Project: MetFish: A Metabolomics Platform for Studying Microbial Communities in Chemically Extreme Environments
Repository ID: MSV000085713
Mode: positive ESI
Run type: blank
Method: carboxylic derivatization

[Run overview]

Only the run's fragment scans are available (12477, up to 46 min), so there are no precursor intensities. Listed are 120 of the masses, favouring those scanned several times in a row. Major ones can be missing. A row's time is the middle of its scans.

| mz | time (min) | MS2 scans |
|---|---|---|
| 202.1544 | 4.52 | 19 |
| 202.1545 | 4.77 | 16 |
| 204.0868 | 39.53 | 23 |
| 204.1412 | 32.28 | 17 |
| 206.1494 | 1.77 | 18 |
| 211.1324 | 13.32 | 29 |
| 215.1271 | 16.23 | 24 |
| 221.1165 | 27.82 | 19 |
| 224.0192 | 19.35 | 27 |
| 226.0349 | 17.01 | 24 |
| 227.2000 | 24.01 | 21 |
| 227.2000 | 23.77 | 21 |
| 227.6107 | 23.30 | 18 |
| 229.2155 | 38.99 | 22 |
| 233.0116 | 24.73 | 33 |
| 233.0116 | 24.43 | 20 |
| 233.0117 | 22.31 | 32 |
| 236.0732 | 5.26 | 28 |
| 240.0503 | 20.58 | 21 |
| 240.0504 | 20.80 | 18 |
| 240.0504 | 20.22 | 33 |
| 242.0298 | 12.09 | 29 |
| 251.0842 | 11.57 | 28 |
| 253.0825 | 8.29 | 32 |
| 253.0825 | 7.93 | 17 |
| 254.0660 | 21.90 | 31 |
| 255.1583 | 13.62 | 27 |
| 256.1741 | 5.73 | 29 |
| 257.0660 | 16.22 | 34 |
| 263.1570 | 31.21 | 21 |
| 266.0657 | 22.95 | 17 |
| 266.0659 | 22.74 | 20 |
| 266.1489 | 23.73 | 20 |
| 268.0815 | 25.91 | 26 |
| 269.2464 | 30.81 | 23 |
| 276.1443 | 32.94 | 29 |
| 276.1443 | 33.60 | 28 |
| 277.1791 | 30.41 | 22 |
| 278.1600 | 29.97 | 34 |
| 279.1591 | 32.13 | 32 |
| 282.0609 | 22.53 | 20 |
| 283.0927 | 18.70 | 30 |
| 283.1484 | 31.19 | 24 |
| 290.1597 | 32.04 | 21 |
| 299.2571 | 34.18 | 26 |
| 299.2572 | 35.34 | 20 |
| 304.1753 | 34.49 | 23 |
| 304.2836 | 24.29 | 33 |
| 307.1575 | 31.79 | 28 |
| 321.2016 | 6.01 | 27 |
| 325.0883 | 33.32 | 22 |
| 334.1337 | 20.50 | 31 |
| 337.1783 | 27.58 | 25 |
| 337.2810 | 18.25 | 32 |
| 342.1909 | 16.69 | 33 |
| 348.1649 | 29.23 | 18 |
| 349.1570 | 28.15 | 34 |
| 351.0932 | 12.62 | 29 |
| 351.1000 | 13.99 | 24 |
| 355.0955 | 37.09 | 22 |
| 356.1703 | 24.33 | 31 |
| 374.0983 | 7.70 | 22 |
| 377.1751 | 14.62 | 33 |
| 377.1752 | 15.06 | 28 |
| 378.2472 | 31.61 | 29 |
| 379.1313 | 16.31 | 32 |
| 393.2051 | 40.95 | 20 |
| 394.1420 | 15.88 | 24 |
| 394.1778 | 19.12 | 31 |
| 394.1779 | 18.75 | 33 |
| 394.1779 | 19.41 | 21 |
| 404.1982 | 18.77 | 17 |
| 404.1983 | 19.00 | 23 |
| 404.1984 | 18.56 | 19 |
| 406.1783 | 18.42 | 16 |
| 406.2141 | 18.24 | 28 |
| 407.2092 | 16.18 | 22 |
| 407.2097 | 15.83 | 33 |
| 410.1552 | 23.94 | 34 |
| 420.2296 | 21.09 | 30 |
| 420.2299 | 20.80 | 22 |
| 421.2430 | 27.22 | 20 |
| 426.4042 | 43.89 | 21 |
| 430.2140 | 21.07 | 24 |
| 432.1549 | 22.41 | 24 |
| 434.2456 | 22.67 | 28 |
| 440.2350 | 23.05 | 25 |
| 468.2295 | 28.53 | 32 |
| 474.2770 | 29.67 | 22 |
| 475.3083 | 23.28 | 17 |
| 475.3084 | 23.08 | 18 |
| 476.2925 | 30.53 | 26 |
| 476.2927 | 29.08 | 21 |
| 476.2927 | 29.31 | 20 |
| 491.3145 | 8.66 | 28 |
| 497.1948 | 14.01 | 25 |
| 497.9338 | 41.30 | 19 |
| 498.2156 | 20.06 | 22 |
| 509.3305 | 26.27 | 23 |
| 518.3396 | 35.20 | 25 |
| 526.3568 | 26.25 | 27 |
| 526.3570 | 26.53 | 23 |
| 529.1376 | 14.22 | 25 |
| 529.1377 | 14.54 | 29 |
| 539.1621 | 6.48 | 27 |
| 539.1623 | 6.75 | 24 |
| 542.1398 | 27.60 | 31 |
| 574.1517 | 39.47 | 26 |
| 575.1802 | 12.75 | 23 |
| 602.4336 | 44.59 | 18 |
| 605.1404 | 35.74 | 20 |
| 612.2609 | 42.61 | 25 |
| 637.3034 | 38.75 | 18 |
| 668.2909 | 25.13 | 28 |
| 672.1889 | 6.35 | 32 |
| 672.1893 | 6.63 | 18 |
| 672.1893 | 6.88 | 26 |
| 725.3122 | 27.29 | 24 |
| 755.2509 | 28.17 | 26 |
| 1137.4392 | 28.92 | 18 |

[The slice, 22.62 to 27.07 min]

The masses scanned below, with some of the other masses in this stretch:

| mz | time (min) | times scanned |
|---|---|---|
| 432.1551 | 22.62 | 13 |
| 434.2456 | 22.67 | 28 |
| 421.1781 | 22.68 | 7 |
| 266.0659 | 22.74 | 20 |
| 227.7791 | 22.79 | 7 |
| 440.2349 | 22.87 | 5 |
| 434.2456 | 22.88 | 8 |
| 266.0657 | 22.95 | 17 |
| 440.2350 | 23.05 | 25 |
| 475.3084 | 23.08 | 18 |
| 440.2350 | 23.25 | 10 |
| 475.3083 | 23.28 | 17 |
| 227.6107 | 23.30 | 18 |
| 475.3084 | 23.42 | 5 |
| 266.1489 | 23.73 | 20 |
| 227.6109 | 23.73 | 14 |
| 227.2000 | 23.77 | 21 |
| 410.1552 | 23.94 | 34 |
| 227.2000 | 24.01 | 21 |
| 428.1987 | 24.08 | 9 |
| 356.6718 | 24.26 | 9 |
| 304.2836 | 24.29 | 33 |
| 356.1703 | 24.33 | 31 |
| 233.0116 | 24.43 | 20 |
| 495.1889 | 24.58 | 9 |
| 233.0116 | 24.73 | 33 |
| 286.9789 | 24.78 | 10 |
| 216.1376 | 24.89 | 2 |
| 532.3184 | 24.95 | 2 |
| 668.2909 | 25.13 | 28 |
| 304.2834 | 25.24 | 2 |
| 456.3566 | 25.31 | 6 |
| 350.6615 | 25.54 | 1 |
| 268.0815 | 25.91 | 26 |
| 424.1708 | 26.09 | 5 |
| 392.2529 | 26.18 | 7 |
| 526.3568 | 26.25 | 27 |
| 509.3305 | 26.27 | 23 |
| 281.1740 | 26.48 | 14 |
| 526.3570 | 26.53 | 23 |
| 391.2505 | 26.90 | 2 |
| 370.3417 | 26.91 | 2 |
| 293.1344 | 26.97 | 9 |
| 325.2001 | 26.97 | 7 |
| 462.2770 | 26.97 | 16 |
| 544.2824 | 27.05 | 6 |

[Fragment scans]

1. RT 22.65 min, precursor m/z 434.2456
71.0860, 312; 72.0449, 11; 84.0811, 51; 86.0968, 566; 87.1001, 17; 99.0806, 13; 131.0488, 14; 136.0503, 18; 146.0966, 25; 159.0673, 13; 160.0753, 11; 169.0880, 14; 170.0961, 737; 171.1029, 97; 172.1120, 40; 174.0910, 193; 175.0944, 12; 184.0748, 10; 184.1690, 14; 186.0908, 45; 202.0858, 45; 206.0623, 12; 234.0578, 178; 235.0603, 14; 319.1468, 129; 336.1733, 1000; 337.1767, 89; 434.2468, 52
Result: Ion C23H36N3O3S+, likely [M+H]+ of C23H35N3O3S; structure open. Likely class: Naphthalenes.
Assigned peaks: m/z 71.0860 C5H11+; m/z 84.0811 C5H10N+; m/z 86.0968 C5H12N+; m/z 170.0961 C12H12N+; m/z 174.0910 C11H12NO+; m/z 186.0908 C12H12NO+; m/z 202.0858 C12H12NO2+; m/z 234.0578 C12H12NO2S+; m/z 319.1468 C17H23N2O2S+; m/z 336.1733 C17H26N3O2S+; m/z 434.2468 C23H36N3O3S+ (precursor)
Structure candidates for C23H35N3O3S [M+H]+, most likely first: CC(C)C(C)C(=O)NCCCCCNS(=O)(=O)c1cccc2c(N(C)C)cccc12 (in silico) 0.10; CCCCCC(=O)NCCCCCNS(=O)(=O)c1cccc2c(N(C)C)cccc12 (in silico) 0.03; none of these 0.87

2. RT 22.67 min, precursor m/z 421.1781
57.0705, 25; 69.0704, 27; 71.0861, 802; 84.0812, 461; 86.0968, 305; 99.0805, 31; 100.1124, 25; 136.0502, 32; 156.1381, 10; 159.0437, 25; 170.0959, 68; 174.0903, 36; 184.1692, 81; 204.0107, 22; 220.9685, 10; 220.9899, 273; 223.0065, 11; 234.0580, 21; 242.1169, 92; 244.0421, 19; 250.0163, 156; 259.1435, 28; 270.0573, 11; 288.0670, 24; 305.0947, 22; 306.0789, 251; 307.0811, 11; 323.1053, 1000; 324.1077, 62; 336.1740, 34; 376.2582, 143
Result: Ion C21H29N2O5S+, likely [M+H]+ of C21H28N2O5S; structure open.
Assigned peaks: m/z 71.0861 C5H11+; m/z 84.0812 C5H10N+; m/z 86.0968 C5H12N+; m/z 170.0959 C12H12N+; m/z 184.1692 C11H22NO+; m/z 242.1169 C15H16NO2+; m/z 250.0163 C11H8NO4S+; m/z 306.0789 C15H16NO4S+; m/z 323.1053 C15H19N2O4S+

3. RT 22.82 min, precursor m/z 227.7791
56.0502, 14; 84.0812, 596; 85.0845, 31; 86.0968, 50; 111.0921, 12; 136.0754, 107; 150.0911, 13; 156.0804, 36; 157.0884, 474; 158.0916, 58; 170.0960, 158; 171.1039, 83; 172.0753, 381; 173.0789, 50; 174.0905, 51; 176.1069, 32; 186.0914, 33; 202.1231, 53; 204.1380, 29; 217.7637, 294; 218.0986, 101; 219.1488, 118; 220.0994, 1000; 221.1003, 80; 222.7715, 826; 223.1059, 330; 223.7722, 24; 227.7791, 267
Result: No formula scored well. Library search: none.

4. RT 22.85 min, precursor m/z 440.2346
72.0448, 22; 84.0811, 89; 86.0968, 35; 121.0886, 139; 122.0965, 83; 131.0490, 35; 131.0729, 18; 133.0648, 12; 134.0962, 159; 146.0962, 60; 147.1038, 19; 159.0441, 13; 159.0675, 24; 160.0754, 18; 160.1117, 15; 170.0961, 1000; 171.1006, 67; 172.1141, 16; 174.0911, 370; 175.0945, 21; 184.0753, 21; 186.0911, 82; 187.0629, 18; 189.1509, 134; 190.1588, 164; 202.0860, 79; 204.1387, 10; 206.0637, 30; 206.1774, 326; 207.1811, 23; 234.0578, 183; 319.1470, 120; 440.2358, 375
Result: Ion C25H34N3O2S+, likely [M+H]+ of C25H33N3O2S; structure open. Likely class: Naphthalenes.
Assigned peaks: m/z 84.0811 C5H10N+; m/z 121.0886 C8H11N+•; m/z 122.0965 C8H12N+; m/z 134.0962 C9H12N+; m/z 146.0962 C10H12N+; m/z 170.0961 C12H12N+; m/z 174.0911 C11H12NO+; m/z 186.0911 C12H12NO+; m/z 189.1509 C13H19N+•; m/z 190.1588 C13H20N+; m/z 202.0860 C12H12NO2+; m/z 206.1774 C13H22N2+•; m/z 234.0578 C12H12NO2S+; m/z 319.1470 C17H23N2O2S+; m/z 440.2358 C25H34N3O2S+ (precursor)

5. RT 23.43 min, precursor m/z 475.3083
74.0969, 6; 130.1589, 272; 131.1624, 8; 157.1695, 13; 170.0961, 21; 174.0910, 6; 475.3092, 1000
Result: Fragments with one fitting formula: 170.0961 C12H12N+, 130.1589 C8H20N+. Formula candidates: C26H43N4O2S+ 0.20. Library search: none.

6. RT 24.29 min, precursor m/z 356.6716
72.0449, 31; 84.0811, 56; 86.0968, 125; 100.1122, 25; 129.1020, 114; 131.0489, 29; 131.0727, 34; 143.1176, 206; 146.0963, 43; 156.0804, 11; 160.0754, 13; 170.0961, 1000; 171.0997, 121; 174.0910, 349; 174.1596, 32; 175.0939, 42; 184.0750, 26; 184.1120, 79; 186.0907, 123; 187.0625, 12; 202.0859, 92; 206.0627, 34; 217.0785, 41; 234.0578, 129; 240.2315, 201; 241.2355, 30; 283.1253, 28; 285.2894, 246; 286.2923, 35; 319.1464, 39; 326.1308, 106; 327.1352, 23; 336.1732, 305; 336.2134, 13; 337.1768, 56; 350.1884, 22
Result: Fragments with one fitting formula: 143.1176 C7H15N2O+, 129.1020 C6H13N2O+, 86.0968 C5H12N+, 84.0811 C5H10N+. No formula scored well. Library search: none.

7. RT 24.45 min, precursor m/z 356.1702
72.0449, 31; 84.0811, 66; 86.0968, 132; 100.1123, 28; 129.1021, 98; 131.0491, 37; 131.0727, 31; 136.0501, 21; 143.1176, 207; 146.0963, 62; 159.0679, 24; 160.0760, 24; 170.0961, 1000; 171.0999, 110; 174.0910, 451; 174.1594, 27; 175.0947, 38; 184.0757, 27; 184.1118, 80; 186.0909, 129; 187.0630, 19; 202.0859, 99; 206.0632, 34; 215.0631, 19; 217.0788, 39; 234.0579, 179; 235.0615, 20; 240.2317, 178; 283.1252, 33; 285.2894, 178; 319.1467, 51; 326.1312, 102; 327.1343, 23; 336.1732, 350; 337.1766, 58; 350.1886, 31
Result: Fragments with one fitting formula: 146.0963 C10H12N+, 143.1176 C7H15N2O+, 129.1021 C6H13N2O+, 86.0968 C5H12N+, 84.0811 C5H10N+. No formula scored well. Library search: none.

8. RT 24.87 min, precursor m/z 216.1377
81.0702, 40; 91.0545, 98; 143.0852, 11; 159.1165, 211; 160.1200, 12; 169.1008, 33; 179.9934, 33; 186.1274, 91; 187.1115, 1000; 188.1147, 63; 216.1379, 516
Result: Ion formula C14H18NO+; adduct and structure open.
Assigned peaks: m/z 81.0702 C6H9+; m/z 91.0545 C7H7+; m/z 159.1165 C12H15+; m/z 186.1274 C13H16N+; m/z 187.1115 C13H15O+; m/z 216.1379 C14H18NO+ (precursor)

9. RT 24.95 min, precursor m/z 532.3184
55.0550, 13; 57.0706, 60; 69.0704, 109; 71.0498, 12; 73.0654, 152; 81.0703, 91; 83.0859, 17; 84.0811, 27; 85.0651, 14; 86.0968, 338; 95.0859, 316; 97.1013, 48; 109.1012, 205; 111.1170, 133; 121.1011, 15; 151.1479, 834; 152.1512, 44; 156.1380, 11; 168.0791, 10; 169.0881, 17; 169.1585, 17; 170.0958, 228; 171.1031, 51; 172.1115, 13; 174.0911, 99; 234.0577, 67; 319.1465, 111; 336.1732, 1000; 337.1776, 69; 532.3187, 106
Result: Fragments with one fitting formula: 170.0958 C12H12N+, 151.1479 C11H19+, 111.1170 C8H15+, 109.1012 C8H13+, 95.0859 C7H11+, 86.0968 C5H12N+, 81.0703 C6H9+, 73.0654 C4H9O+, 69.0704 C5H9+. Commonly read as 86.0968 (leucine or isoleucine immonium), though other structures fit. Formula candidates: C29H46N3O4S+ 0.17. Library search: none.

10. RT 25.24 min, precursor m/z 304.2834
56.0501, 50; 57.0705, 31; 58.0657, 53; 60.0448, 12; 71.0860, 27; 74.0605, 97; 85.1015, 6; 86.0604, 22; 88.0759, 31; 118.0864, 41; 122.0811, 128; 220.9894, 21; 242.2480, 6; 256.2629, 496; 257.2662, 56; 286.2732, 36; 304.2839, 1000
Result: Ion formula C17H38NO3+; adduct and structure open. Likely class: Organonitrogen compounds.
Assigned peaks: m/z 56.0501 C3H6N+; m/z 57.0705 C4H9+; m/z 58.0657 C3H8N+; m/z 71.0860 C5H11+; m/z 74.0605 C3H8NO+; m/z 86.0604 C4H8NO+; m/z 88.0759 C4H10NO+; m/z 118.0864 C5H12NO2+; m/z 122.0811 C4H12NO3+; m/z 256.2629 C16H34NO+; m/z 286.2732 C17H36NO2+; m/z 304.2839 C17H38NO3+ (precursor)

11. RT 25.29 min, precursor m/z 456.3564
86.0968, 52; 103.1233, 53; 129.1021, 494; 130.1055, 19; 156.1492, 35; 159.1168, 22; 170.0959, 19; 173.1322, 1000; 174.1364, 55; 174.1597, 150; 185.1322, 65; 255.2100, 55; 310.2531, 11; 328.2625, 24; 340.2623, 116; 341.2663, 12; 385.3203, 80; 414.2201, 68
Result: Formula candidates: C28H46N3O2+ 0.73. The first would be C28H45N3O2 as [M+H]+. Under C28H46N3O2+: fragments: 385.3203 C25H41N2O+, 340.2623 C23H34NO+, 255.2100 C19H27+, 185.1322 C14H17+, 174.1597 C8H20N3O+, 173.1322 C13H17+, 129.1021 C6H13N2O+, 103.1233 C5H15N2+, 86.0968 C5H12N+. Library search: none.

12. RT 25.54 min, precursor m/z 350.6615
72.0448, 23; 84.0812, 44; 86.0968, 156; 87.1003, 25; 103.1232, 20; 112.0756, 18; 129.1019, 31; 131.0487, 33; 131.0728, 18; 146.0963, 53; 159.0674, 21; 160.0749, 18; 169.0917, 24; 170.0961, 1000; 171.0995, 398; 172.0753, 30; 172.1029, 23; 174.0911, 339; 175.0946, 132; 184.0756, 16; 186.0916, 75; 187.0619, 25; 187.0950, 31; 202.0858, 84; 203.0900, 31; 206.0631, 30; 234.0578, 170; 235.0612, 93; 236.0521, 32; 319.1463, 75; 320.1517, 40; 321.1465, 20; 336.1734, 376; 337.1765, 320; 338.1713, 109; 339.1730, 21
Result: Fragments with one fitting formula: 146.0963 C10H12N+, 86.0968 C5H12N+. No formula scored well. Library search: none.

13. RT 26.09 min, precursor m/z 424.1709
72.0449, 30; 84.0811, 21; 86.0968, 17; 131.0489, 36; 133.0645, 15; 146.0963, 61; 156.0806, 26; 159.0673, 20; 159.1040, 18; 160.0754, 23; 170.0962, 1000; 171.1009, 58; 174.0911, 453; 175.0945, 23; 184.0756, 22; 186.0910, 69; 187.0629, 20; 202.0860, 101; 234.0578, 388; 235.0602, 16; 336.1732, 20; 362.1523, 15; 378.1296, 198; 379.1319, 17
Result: Ion C20H30N3O3S2+, likely [M+H]+ of C20H29N3O3S2; structure open. Likely class: Naphthalenes.
Assigned peaks: m/z 146.0963 C10H12N+; m/z 170.0962 C12H12N+; m/z 174.0911 C11H12NO+; m/z 186.0910 C12H12NO+; m/z 202.0860 C12H12NO2+; m/z 234.0578 C12H12NO2S+; m/z 378.1296 C18H24N3O2S2+
Structure candidates for C20H29N3O3S2 [M+H]+, most likely first: CN(C)c1cccc2c(S(=O)(=O)NCCCCCNC(=O)CCS)cccc12 0.20; CCOC(=S)NCCCCCNS(=O)(=O)c1cccc2c(N(C)C)cccc12 (in silico) 0.07; none of these 0.73

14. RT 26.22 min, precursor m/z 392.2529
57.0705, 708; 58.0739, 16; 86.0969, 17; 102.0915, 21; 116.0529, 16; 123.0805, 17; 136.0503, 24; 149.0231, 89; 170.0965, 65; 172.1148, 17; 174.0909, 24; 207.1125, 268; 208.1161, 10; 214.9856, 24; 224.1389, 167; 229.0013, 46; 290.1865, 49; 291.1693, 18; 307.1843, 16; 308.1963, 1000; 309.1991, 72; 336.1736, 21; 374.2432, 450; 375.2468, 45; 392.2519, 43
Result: Ion C21H34N3O4+, likely [M+H]+ of C21H33N3O4; structure open.
Assigned peaks: m/z 57.0705 C4H9+; m/z 149.0231 C8H5O3+; m/z 170.0965 C12H12N+; m/z 207.1125 C11H15N2O2+; m/z 224.1389 C11H18N3O2+; m/z 290.1865 C16H24N3O2+; m/z 308.1963 C16H26N3O3+; m/z 374.2432 C21H32N3O3+; m/z 392.2519 C21H34N3O4+ (precursor)
Structure candidates for C21H33N3O4 [M+H]+, most likely first: CC(C)(C)C(=O)Nc1cc(NC(=O)C(C)(C)C)c(O)c(NC(=O)C(C)(C)C)c1 (in silico) 0.19; none of these 0.81

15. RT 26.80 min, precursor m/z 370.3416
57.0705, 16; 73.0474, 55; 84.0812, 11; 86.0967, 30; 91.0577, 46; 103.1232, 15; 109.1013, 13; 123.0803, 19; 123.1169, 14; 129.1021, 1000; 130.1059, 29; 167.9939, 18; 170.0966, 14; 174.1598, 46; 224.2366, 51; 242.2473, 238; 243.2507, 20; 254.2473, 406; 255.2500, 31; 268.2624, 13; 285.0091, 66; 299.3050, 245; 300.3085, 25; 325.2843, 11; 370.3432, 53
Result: Fragments with one fitting formula: 129.1021 C6H13N2O+. Formula candidates: C21H44N3O2+ 0.48. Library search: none.

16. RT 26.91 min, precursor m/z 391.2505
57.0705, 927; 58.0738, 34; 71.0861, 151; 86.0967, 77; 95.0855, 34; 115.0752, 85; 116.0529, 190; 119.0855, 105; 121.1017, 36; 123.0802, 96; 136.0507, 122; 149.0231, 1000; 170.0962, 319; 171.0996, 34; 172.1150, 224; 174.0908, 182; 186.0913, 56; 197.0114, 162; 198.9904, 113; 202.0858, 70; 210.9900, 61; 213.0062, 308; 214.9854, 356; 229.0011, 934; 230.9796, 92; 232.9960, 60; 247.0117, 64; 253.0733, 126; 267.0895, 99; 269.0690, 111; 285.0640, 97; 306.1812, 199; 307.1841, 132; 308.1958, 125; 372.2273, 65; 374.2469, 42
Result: Fragments with one fitting formula: 170.0962 C12H12N+, 123.0802 C8H11O+, 119.0855 C9H11+, 115.0752 C6H11O2+, 86.0967 C5H12N+, 71.0861 C5H11+, 57.0705 C4H9+. No formula scored well. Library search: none.

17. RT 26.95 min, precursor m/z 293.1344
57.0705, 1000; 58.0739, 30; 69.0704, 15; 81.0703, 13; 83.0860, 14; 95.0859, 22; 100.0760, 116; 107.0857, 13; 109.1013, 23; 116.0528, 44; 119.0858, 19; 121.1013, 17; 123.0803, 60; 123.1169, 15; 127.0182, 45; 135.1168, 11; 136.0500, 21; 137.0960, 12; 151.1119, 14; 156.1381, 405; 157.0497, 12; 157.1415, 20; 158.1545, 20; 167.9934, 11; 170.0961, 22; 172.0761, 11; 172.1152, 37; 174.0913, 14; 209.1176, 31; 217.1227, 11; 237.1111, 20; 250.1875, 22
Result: Formula candidates: C12H25N2O2S2+ 0.53. The first would be C12H24N2O2S2 as [M+H]+. Under C12H25N2O2S2+: fragments: 156.1381 C9H18NO+, 123.0803 C8H11O+, 116.0528 C5H10NS+, 100.0760 C5H10NO+, 57.0705 C4H9+. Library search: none.

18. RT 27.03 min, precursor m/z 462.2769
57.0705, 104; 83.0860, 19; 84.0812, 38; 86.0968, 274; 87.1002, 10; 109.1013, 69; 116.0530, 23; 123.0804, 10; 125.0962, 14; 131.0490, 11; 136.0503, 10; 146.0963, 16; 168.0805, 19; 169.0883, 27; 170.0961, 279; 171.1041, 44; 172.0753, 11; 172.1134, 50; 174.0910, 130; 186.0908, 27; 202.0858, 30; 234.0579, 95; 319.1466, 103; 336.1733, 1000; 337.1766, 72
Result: Ion C25H40N3O3S+, likely [M+H]+ of C25H39N3O3S; structure open. Likely class: Naphthalenes.
Assigned peaks: m/z 57.0705 C4H9+; m/z 86.0968 C5H12N+; m/z 109.1013 C8H13+; m/z 170.0961 C12H12N+; m/z 174.0910 C11H12NO+; m/z 234.0579 C12H12NO2S+; m/z 319.1466 C17H23N2O2S+; m/z 336.1733 C17H26N3O2S+
Structure candidates for C25H39N3O3S [M+H]+, most likely first: CCCCCCCC(=O)NCCCCCNS(=O)(=O)c1cccc2c(N(C)C)cccc12 (in silico) 0.15; none of these 0.85

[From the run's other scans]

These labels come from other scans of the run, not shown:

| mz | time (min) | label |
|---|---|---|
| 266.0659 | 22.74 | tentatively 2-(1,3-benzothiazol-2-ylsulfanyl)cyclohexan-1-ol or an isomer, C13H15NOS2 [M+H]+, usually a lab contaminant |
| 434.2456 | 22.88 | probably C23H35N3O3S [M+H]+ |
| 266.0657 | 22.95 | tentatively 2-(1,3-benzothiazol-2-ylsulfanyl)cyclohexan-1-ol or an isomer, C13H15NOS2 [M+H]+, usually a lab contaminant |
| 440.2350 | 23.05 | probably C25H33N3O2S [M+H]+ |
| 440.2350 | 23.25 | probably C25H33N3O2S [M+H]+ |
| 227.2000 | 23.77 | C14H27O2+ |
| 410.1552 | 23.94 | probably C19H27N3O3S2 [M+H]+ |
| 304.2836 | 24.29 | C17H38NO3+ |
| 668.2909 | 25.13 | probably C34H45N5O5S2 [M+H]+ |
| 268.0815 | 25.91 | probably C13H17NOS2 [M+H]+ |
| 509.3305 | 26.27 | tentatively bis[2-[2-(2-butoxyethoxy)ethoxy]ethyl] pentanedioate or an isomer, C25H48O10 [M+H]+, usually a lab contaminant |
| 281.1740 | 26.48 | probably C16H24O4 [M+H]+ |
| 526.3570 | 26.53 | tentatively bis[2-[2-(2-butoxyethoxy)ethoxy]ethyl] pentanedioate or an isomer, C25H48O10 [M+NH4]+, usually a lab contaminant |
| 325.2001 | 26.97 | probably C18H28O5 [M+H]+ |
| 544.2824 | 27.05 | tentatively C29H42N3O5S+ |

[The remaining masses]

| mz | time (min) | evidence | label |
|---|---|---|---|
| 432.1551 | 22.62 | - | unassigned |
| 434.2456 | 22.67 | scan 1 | probably C23H35N3O3S [M+H]+ |
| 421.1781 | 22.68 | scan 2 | probably C21H28N2O5S [M+H]+ |
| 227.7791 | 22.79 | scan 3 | unassigned |
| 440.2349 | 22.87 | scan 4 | probably C25H33N3O2S [M+H]+ |
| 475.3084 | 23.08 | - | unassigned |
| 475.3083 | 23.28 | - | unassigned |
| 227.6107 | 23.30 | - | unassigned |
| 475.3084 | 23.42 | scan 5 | unassigned |
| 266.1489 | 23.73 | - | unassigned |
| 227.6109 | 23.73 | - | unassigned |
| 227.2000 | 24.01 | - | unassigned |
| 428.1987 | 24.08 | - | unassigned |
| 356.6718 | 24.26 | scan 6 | unassigned |
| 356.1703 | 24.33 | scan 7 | unassigned |
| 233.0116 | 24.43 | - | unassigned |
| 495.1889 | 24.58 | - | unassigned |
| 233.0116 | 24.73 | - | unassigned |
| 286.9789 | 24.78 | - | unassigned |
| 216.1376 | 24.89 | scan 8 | C14H18NO+ |
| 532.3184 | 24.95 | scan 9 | unassigned |
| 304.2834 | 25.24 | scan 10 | C17H38NO3+ |
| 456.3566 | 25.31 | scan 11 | unassigned |
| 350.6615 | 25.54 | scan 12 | unassigned |
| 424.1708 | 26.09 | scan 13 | probably C20H29N3O3S2 [M+H]+ |
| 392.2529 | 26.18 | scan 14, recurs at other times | probably C21H33N3O4 [M+H]+ (perhaps background, or a peak's tail) |
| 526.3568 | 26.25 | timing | probably [M+NH4]+ of the molecule that gives 509.3305 (C25H48O10), usually a lab contaminant |
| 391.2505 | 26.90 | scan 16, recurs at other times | unassigned (perhaps background, or a peak's tail) |
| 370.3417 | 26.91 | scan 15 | unassigned |
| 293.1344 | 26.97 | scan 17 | unassigned |
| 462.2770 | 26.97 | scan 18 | probably C25H39N3O3S [M+H]+ |

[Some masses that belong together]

- At 26.27 min, 2 masses probably come from one molecule, tentatively bis[2-[2-(2-butoxyethoxy)ethoxy]ethyl] pentanedioate or an isomer (C25H48O10), usually a lab contaminant: 509.3305 [M+H]+ and 526.3568 [M+NH4]+.